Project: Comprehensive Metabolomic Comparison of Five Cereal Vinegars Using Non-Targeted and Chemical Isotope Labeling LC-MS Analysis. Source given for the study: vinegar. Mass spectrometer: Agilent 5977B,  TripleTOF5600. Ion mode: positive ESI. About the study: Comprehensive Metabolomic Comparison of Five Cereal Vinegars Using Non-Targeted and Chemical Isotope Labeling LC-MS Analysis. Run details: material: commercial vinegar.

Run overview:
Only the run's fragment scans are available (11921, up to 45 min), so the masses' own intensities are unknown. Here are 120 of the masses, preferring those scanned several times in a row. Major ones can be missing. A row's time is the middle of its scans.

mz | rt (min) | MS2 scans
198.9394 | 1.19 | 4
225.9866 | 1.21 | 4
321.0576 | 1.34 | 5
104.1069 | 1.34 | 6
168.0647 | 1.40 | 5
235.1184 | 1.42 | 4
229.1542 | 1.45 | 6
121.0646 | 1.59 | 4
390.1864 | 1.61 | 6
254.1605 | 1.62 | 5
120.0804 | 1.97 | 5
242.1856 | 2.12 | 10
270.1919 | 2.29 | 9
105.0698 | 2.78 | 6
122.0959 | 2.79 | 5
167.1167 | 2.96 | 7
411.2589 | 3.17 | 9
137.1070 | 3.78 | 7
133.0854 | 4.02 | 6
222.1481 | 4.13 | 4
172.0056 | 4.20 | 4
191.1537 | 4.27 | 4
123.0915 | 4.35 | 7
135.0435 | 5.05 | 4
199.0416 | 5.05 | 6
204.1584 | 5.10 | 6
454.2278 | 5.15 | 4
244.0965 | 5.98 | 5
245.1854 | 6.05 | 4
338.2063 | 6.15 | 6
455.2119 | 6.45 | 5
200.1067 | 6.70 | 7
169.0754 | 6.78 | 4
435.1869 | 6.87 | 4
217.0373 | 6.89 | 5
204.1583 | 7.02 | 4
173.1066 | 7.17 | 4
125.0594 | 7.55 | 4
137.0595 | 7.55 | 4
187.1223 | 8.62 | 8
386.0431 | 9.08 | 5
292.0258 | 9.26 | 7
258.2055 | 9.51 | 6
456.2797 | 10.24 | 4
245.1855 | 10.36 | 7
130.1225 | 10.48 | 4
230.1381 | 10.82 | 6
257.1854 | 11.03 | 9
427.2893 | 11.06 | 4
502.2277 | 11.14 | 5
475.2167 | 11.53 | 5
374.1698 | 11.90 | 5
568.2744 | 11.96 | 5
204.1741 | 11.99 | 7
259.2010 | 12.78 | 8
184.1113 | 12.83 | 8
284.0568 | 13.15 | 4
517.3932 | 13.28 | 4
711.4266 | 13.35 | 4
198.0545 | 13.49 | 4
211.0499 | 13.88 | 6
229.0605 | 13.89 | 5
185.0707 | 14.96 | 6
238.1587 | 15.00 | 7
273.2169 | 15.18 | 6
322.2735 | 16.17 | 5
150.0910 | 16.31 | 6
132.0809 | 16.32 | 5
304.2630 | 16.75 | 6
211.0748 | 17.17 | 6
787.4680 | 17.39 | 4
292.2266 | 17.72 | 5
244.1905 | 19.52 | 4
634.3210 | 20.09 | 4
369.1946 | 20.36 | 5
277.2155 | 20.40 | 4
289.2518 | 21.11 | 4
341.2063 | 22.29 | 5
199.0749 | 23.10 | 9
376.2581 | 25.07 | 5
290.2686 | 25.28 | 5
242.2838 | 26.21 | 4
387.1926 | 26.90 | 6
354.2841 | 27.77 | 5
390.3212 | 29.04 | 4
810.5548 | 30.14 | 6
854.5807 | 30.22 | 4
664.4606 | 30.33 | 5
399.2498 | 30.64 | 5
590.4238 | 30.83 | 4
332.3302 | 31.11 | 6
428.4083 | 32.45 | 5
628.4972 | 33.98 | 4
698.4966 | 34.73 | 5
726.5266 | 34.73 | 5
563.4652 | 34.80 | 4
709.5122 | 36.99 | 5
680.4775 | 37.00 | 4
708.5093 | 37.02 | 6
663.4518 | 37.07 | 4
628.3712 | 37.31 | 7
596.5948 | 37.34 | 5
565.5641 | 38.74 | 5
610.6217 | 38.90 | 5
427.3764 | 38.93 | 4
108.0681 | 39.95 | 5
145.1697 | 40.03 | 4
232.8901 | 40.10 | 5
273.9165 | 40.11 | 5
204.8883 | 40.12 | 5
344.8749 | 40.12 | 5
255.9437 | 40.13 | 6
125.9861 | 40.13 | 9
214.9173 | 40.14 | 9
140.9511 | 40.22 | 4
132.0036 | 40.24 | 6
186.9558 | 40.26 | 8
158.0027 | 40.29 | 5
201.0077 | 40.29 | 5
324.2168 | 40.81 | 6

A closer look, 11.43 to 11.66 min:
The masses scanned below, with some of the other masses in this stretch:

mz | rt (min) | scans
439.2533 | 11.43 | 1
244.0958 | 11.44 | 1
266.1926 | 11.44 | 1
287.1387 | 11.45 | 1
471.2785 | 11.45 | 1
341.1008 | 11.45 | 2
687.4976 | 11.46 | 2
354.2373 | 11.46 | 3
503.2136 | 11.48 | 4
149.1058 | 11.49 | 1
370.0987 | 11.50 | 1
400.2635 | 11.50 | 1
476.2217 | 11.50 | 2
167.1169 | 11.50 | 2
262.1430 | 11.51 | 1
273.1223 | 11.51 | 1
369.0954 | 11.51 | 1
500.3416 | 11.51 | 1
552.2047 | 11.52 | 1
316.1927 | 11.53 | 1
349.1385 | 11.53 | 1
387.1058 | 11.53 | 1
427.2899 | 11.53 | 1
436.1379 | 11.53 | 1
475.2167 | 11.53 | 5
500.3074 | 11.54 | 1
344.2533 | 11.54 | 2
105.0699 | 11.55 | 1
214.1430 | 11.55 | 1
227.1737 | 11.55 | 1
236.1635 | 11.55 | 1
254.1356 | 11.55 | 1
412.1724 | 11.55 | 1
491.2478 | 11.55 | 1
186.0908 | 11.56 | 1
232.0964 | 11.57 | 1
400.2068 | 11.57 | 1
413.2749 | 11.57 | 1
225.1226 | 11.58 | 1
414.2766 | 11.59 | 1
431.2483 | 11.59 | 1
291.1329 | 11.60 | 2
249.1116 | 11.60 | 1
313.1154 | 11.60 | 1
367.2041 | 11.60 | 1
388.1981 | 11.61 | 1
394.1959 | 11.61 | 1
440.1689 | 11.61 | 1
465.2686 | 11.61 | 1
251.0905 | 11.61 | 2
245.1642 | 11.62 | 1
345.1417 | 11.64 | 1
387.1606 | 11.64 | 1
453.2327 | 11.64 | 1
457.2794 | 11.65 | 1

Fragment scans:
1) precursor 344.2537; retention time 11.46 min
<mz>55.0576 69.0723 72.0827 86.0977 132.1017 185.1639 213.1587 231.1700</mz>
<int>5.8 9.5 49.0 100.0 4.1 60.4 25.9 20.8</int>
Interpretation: Ion formula probably C17H34N3O4+. This spectrum alone may not be enough to confirm it.

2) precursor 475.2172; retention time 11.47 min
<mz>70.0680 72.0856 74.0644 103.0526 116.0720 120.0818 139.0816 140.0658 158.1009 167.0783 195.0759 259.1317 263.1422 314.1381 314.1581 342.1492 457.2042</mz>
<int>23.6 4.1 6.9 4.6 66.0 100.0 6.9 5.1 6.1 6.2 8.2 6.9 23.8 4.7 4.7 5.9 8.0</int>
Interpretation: Ion C23H31N4O7+, likely [M+H]+ of C23H30N4O7; structure open.
Peaks: 120.0818 = C8H10N+; 195.0759 = C9H11N2O3+; 263.1422 = C19H19O+; 314.1381 = C18H20NO4+
Chance of each structure for C23H32N4O8 [M+H-H2O]+: CC(O)C(NC(=O)C(N)CCC(=O)O)C(=O)NC(Cc1ccccc1)C(=O)N1CCCC1C(=O)O (in silico): 0.13; other: 0.87

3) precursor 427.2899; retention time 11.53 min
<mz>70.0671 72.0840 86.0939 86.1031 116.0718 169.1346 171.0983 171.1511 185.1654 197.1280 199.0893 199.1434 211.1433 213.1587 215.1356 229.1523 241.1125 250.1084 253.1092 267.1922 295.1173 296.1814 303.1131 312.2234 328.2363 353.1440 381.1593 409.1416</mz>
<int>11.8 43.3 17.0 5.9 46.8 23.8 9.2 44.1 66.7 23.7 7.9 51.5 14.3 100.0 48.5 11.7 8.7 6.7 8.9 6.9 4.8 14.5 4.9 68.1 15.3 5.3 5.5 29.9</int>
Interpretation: Ion C21H39N4O5+, likely [M+H]+ of C21H38N4O5; structure open. A better scan would help confirm this.
Peaks: 116.0718 = C5H10NO2+; 169.1346 = C9H17N2O+; 185.1654 = C10H21N2O+; 197.1280 = C10H17N2O2+; 199.1434 = C10H19N2O2+; 211.1433 = C11H19N2O2+; 213.1587 = C11H21N2O2+; 267.1922 = C11H27N2O5+

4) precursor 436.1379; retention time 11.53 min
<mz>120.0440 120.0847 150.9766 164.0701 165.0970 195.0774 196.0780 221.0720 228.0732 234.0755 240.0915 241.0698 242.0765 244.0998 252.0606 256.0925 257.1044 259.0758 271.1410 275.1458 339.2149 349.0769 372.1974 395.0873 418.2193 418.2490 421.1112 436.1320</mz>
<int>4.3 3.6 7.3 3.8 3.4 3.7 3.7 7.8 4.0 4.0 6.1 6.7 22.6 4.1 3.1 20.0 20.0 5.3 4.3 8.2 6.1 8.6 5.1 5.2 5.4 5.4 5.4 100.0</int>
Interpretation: No confident formula. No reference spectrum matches.

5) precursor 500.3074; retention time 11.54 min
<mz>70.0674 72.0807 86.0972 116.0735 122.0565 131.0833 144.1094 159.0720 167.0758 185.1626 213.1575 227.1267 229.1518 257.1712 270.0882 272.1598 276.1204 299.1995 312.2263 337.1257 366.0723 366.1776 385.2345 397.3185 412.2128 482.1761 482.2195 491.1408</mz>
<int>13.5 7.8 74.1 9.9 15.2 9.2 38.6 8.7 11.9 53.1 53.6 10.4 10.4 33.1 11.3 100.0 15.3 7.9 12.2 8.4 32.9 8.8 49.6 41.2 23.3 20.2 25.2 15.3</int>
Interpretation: Small ions: 86.0972 C5H12N+, 72.0807 C4H10N+. No confident formula. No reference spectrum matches.

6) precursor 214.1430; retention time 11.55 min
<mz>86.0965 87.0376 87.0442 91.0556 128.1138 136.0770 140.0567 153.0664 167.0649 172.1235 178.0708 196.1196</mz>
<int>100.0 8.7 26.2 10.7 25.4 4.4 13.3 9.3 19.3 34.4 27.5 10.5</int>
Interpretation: Small ions: 87.0442 C4H7O2+, 86.0965 C5H12N+. No confident formula. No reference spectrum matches.

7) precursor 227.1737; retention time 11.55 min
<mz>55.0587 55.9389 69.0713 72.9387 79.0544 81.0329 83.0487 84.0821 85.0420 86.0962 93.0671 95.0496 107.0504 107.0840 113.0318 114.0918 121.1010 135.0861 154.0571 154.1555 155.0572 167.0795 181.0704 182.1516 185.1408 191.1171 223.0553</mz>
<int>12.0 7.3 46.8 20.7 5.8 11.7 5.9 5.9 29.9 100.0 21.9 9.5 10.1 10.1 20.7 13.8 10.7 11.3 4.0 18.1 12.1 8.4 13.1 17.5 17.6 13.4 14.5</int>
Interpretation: Ion formula probably C12H23N2O2+.

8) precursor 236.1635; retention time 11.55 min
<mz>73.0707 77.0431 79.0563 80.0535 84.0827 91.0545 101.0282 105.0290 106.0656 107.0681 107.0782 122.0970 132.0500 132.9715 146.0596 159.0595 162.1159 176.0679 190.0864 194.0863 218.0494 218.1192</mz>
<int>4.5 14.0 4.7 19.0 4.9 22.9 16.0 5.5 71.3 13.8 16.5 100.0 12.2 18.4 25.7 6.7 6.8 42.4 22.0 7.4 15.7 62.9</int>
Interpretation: Small ions: 122.0970 C8H12N+, 106.0656 C7H8N+, 91.0545 C7H7+. No confident formula. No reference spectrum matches.

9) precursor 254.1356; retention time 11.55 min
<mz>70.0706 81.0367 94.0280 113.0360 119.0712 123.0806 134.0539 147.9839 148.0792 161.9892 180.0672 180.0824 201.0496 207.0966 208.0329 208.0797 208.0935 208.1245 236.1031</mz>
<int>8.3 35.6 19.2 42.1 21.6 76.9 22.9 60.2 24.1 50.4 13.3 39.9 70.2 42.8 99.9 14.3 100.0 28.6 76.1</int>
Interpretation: Mass differences fit C2H6O to 208.0935. Small ions: 119.0712 C5H11O3+. No confident formula. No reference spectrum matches.

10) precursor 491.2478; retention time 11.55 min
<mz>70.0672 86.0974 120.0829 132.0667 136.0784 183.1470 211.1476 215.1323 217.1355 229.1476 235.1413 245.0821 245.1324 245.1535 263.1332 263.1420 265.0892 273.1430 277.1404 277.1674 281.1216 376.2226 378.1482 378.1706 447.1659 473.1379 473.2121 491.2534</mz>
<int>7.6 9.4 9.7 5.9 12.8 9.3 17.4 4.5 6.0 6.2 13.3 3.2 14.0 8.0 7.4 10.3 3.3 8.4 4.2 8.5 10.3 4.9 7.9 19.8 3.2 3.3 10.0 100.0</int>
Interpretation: Ion formula probably C24H35N4O7+.
Peaks: 86.0974 = C5H12N+; 132.0667 = C5H10NO3+; 211.1476 = C16H19+; 229.1476 = C15H19NO+•; 235.1413 = C8H19N4O4+; 245.1324 = C19H17+; 245.1535 = C16H21O2+; 273.1430 = C12H21N2O5+; 277.1404 = C11H21N2O6+; 376.2226 = C20H30N3O4+; 378.1706 = C23H24NO4+; 491.2534 = C24H35N4O7+ precursor

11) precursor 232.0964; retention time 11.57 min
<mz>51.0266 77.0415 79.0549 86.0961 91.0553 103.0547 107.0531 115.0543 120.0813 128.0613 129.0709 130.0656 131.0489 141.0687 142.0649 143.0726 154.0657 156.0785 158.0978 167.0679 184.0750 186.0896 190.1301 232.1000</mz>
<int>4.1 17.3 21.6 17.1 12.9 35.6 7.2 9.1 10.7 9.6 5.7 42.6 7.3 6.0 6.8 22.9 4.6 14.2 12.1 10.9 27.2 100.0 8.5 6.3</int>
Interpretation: Ion C13H14NO3+, likely [M+H]+ of C13H13NO3; structure open. Class: Carboxylic acids and derivatives.
Peaks: 79.0549 = C6H7+; 91.0553 = C7H7+; 103.0547 = C8H7+; 115.0543 = C9H7+; 120.0813 = C8H10N+; 129.0709 = C10H9+; 130.0656 = C9H8N+; 131.0489 = C9H7O+; 142.0649 = C10H8N+ (loss of C3H6O3); 143.0726 = C10H9N+•; 154.0657 = C11H8N+ (loss of C2H6O3); 184.0750 = C12H10NO+ (loss of CH4O2)
Chance of each structure for C13H13NO3 [M+H]+: 2-(furan-2-ylamino)-3-phenylpropanoic acid, O=C(O)C(Cc1ccccc1)Nc1ccco1: 0.14; O=C(O)C(Cc1ccccc1)N1CC=CC1=O (in silico): 0.14; 2-(but-3-ynoylamino)-3-phenylpropanoic acid, C#CCC(=O)NC(Cc1ccccc1)C(=O)O: 0.03; other: 0.69

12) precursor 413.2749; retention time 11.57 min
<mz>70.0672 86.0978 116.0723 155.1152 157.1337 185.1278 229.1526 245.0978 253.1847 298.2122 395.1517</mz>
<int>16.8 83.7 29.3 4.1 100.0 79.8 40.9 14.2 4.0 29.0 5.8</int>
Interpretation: Ion formula probably C20H37N4O5+. Another ion of the same compound would help confirm this.
Peaks: 157.1337 = C8H17N2O+; 185.1278 = C9H17N2O2+; 298.2122 = C15H28N3O3+

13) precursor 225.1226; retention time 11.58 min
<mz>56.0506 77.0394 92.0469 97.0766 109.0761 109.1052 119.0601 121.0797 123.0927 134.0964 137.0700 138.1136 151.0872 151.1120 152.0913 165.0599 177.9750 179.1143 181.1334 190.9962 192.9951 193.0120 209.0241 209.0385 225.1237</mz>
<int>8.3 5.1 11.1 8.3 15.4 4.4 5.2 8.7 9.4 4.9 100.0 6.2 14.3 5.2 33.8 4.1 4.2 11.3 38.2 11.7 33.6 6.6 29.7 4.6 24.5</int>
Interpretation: Ion C11H17N2O3+, likely [M+H]+ of C11H16N2O3; structure open.
Peaks: 56.0506 = C3H6N+; 77.0394 = C6H5+; 97.0766 = C5H9N2+; 109.0761 = C6H9N2+; 119.0601 = C7H7N2+; 123.0927 = C7H11N2+; 134.0964 = C9H12N+ (loss of C2H5NO3); 137.0700 = C7H9N2O+ (loss of C4H8O2); 151.0872 = C8H11N2O+ (loss of C3H6O2); 151.1120 = C10H15O+ (loss of CH2N2O2); 181.1334 = C10H17N2O+ (loss of CO2); 225.1237 = C11H17N2O3+ precursor

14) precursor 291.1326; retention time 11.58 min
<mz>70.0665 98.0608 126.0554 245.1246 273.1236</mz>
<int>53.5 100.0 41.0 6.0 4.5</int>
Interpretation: Ion C15H19N2O4+, likely [M+H]+ of C15H18N2O4; structure open. Class: Carboxylic acids and derivatives. A better scan would help confirm this.
Peaks: 98.0608 = C5H8NO+; 126.0554 = C6H8NO2+; 273.1236 = C15H17N2O3+ (loss of H2O)
Chance of each structure for C15H18N2O4 [M+H]+: O=CN1CCCC1C(=O)NC(Cc1ccccc1)C(=O)O (in silico): 0.14; O=C(CN1CCCC1=O)NC(Cc1ccccc1)C(=O)O: 0.07; other: 0.79

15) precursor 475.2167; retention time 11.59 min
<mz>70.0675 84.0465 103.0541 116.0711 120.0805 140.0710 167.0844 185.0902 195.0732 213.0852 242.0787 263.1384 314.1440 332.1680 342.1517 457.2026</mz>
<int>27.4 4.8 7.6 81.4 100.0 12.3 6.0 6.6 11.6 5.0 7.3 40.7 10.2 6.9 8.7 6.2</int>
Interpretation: Ion C23H31N4O7+, likely [M+H]+ of C23H30N4O7; structure open.
Peaks: 103.0541 = C8H7+; 116.0711 = C5H10NO2+; 120.0805 = C8H10N+; 140.0710 = C7H10NO2+; 167.0844 = C13H11+; 195.0732 = C4H11N4O5+; 263.1384 = C14H19N2O3+
Chance of each structure for C23H32N4O8 [M+H-H2O]+: CC(O)C(NC(=O)C(N)CCC(=O)O)C(=O)NC(Cc1ccccc1)C(=O)N1CCCC1C(=O)O (in silico): 0.13; other: 0.87

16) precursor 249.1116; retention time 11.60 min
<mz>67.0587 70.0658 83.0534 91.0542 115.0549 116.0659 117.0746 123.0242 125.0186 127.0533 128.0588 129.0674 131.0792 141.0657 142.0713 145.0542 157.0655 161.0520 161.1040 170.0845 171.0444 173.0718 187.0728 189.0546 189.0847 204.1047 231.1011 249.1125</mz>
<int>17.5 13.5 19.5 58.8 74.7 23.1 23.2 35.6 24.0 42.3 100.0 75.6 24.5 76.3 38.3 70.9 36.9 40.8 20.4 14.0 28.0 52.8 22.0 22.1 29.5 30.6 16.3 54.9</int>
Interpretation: Mass differences fit H2O to 231.1011. Small ions: 141.0657 C6H9N2O2+, 115.0549 C9H7+, 91.0542 C7H7+, 70.0658 C4H8N+. No confident formula. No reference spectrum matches.

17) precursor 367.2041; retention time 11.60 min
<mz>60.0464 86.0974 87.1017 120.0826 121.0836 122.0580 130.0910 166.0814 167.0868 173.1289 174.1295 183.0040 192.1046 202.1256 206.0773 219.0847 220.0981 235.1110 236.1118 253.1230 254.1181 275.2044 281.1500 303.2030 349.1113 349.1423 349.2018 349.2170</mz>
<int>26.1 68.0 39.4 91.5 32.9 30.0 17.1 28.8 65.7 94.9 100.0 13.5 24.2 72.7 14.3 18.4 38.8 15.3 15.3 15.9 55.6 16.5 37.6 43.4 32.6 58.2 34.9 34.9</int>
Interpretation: Composition C18H28N3O5+; not identified further. What was isolated is the M+1 isotope of that ion.

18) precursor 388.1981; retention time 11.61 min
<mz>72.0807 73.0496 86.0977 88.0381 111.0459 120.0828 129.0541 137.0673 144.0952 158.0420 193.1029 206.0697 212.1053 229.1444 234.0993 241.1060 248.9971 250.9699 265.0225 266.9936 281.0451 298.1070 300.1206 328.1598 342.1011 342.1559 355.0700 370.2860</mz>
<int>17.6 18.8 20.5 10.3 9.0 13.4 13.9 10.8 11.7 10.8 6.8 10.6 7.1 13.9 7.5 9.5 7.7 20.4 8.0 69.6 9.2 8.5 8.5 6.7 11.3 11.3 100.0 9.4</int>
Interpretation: Mass differences fit C2H6O to 342.1559. Small ions: 72.0807 C4H10N+. No confident formula. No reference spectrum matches.

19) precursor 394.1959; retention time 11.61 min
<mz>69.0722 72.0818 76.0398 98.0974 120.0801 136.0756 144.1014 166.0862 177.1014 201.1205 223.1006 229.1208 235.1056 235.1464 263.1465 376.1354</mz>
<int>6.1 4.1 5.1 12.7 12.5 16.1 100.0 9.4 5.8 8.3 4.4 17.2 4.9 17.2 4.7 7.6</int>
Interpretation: Ion C19H28N3O6+, likely [M+H]+ of C19H27N3O6; structure open. Class: Polypeptides.
Peaks: 72.0818 = C4H10N+; 76.0398 = C2H6NO2+; 98.0974 = C6H12N+; 120.0801 = C8H10N+; 136.0756 = C8H10NO+; 144.1014 = C7H14NO2+; 166.0862 = C9H12NO2+; 177.1014 = C10H13N2O+

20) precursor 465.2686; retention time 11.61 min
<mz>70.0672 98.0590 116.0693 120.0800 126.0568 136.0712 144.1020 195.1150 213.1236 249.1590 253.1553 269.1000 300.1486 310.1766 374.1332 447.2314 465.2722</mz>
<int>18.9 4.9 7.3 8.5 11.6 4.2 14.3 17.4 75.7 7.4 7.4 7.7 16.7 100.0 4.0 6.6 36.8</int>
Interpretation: Ion C23H37N4O6+, likely [M+H]+ of C23H36N4O6; structure open. Class: Polypeptides.
Peaks: 120.0800 = C8H10N+; 136.0712 = C3H10N3O3+; 144.1020 = C7H14NO2+; 213.1236 = C10H17N2O3+; 249.1590 = C14H21N2O2+; 253.1553 = C13H21N2O3+; 300.1486 = C17H20N2O3+•; 310.1766 = C15H24N3O4+; 465.2722 = C23H37N4O6+ precursor

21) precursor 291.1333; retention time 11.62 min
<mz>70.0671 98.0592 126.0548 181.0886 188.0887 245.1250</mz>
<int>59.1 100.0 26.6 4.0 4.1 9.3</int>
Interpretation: Ion C15H19N2O4+, likely [M+H]+ of C15H18N2O4; structure open. Class: Carboxylic acids and derivatives.
Peaks: 98.0592 = C5H8NO+; 126.0548 = C6H8NO2+
Chance of each structure for C15H18N2O4 [M+H]+: O=CN1CCCC1C(=O)NC(Cc1ccccc1)C(=O)O (in silico): 0.15; O=C(CN1CCCC1=O)NC(Cc1ccccc1)C(=O)O: 0.08; other: 0.77

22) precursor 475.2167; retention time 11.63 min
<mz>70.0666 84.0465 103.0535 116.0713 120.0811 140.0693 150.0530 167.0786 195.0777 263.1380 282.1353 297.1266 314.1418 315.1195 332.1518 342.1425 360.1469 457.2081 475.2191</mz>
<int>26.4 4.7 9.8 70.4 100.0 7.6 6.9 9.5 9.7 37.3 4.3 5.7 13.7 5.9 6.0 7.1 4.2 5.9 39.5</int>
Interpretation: Ion C23H31N4O7+, likely [M+H]+ of C23H30N4O7; structure open.
Peaks: 103.0535 = C8H7+; 116.0713 = C5H10NO2+; 120.0811 = C8H10N+; 195.0777 = C9H11N2O3+; 263.1380 = C14H19N2O3+; 282.1353 = C14H20NO5+; 314.1418 = C21H18N2O+•; 315.1195 = C13H19N2O7+; 457.2081 = C23H29N4O6+ (loss of H2O); 475.2191 = C23H31N4O7+ precursor
Chance of each structure for C23H32N4O8 [M+H-H2O]+: CC(O)C(NC(=O)C(N)CCC(=O)O)C(=O)NC(Cc1ccccc1)C(=O)N1CCCC1C(=O)O (in silico): 0.13; other: 0.87

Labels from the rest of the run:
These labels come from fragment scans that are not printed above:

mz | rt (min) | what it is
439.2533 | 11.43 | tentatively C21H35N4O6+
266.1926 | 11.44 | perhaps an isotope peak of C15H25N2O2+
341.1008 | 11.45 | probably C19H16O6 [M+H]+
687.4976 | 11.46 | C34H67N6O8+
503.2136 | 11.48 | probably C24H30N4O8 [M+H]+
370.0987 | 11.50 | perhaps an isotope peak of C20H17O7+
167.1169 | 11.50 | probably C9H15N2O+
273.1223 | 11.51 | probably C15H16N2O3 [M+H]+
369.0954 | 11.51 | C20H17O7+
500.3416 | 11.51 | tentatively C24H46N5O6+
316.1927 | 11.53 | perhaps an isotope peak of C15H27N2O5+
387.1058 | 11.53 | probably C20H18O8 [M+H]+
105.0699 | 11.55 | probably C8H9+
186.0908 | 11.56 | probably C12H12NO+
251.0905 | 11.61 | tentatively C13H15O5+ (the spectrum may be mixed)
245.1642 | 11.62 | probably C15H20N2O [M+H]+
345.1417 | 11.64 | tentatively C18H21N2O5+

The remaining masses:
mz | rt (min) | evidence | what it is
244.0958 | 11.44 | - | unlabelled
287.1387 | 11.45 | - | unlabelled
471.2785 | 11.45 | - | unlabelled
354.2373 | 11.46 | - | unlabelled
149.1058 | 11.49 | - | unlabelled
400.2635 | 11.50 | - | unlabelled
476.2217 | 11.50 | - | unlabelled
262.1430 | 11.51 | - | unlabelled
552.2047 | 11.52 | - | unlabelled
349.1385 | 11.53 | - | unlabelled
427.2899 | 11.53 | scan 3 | probably C21H38N4O5 [M+H]+
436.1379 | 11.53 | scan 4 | unlabelled
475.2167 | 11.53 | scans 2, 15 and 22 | probably C23H30N4O7 [M+H]+
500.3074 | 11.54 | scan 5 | unlabelled
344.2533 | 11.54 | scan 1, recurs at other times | tentatively C17H34N3O4+ (perhaps background, or a peak's tail)
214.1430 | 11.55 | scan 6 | unlabelled
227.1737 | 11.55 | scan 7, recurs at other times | tentatively C12H23N2O2+ (perhaps background, or a peak's tail)
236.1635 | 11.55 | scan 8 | unlabelled
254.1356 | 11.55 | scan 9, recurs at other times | unlabelled (perhaps background, or a peak's tail)
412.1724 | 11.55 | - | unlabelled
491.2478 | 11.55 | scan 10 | tentatively C24H35N4O7+
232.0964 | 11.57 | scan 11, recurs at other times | probably C13H13NO3 [M+H]+ (perhaps background, or a peak's tail)
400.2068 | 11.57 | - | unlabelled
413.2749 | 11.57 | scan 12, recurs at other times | tentatively C20H37N4O5+ (perhaps background, or a peak's tail)
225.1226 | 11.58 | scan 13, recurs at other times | probably C11H16N2O3 [M+H]+ (perhaps background, or a peak's tail)
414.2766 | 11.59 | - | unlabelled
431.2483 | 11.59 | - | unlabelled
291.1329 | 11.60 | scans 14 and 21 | probably C15H18N2O4 [M+H]+
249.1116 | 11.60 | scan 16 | unlabelled
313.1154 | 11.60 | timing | probably [M+Na]+ of the molecule that gives 291.1329 (C15H18N2O4)
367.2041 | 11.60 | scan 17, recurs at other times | perhaps an isotope peak of C18H28N3O5+ (perhaps background, or a peak's tail)
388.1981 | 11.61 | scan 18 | unlabelled
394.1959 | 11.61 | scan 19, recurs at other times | probably C19H27N3O6 [M+H]+ (perhaps background, or a peak's tail)
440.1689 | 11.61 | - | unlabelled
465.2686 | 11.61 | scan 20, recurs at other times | probably C23H36N4O6 [M+H]+ (perhaps background, or a peak's tail)
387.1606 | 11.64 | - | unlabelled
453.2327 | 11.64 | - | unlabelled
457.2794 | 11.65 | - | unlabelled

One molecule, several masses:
- At 11.60 min, 2 masses probably come from one molecule, C15H18N2O4: 291.1329 [M+H]+ and 313.1154 [M+Na]+.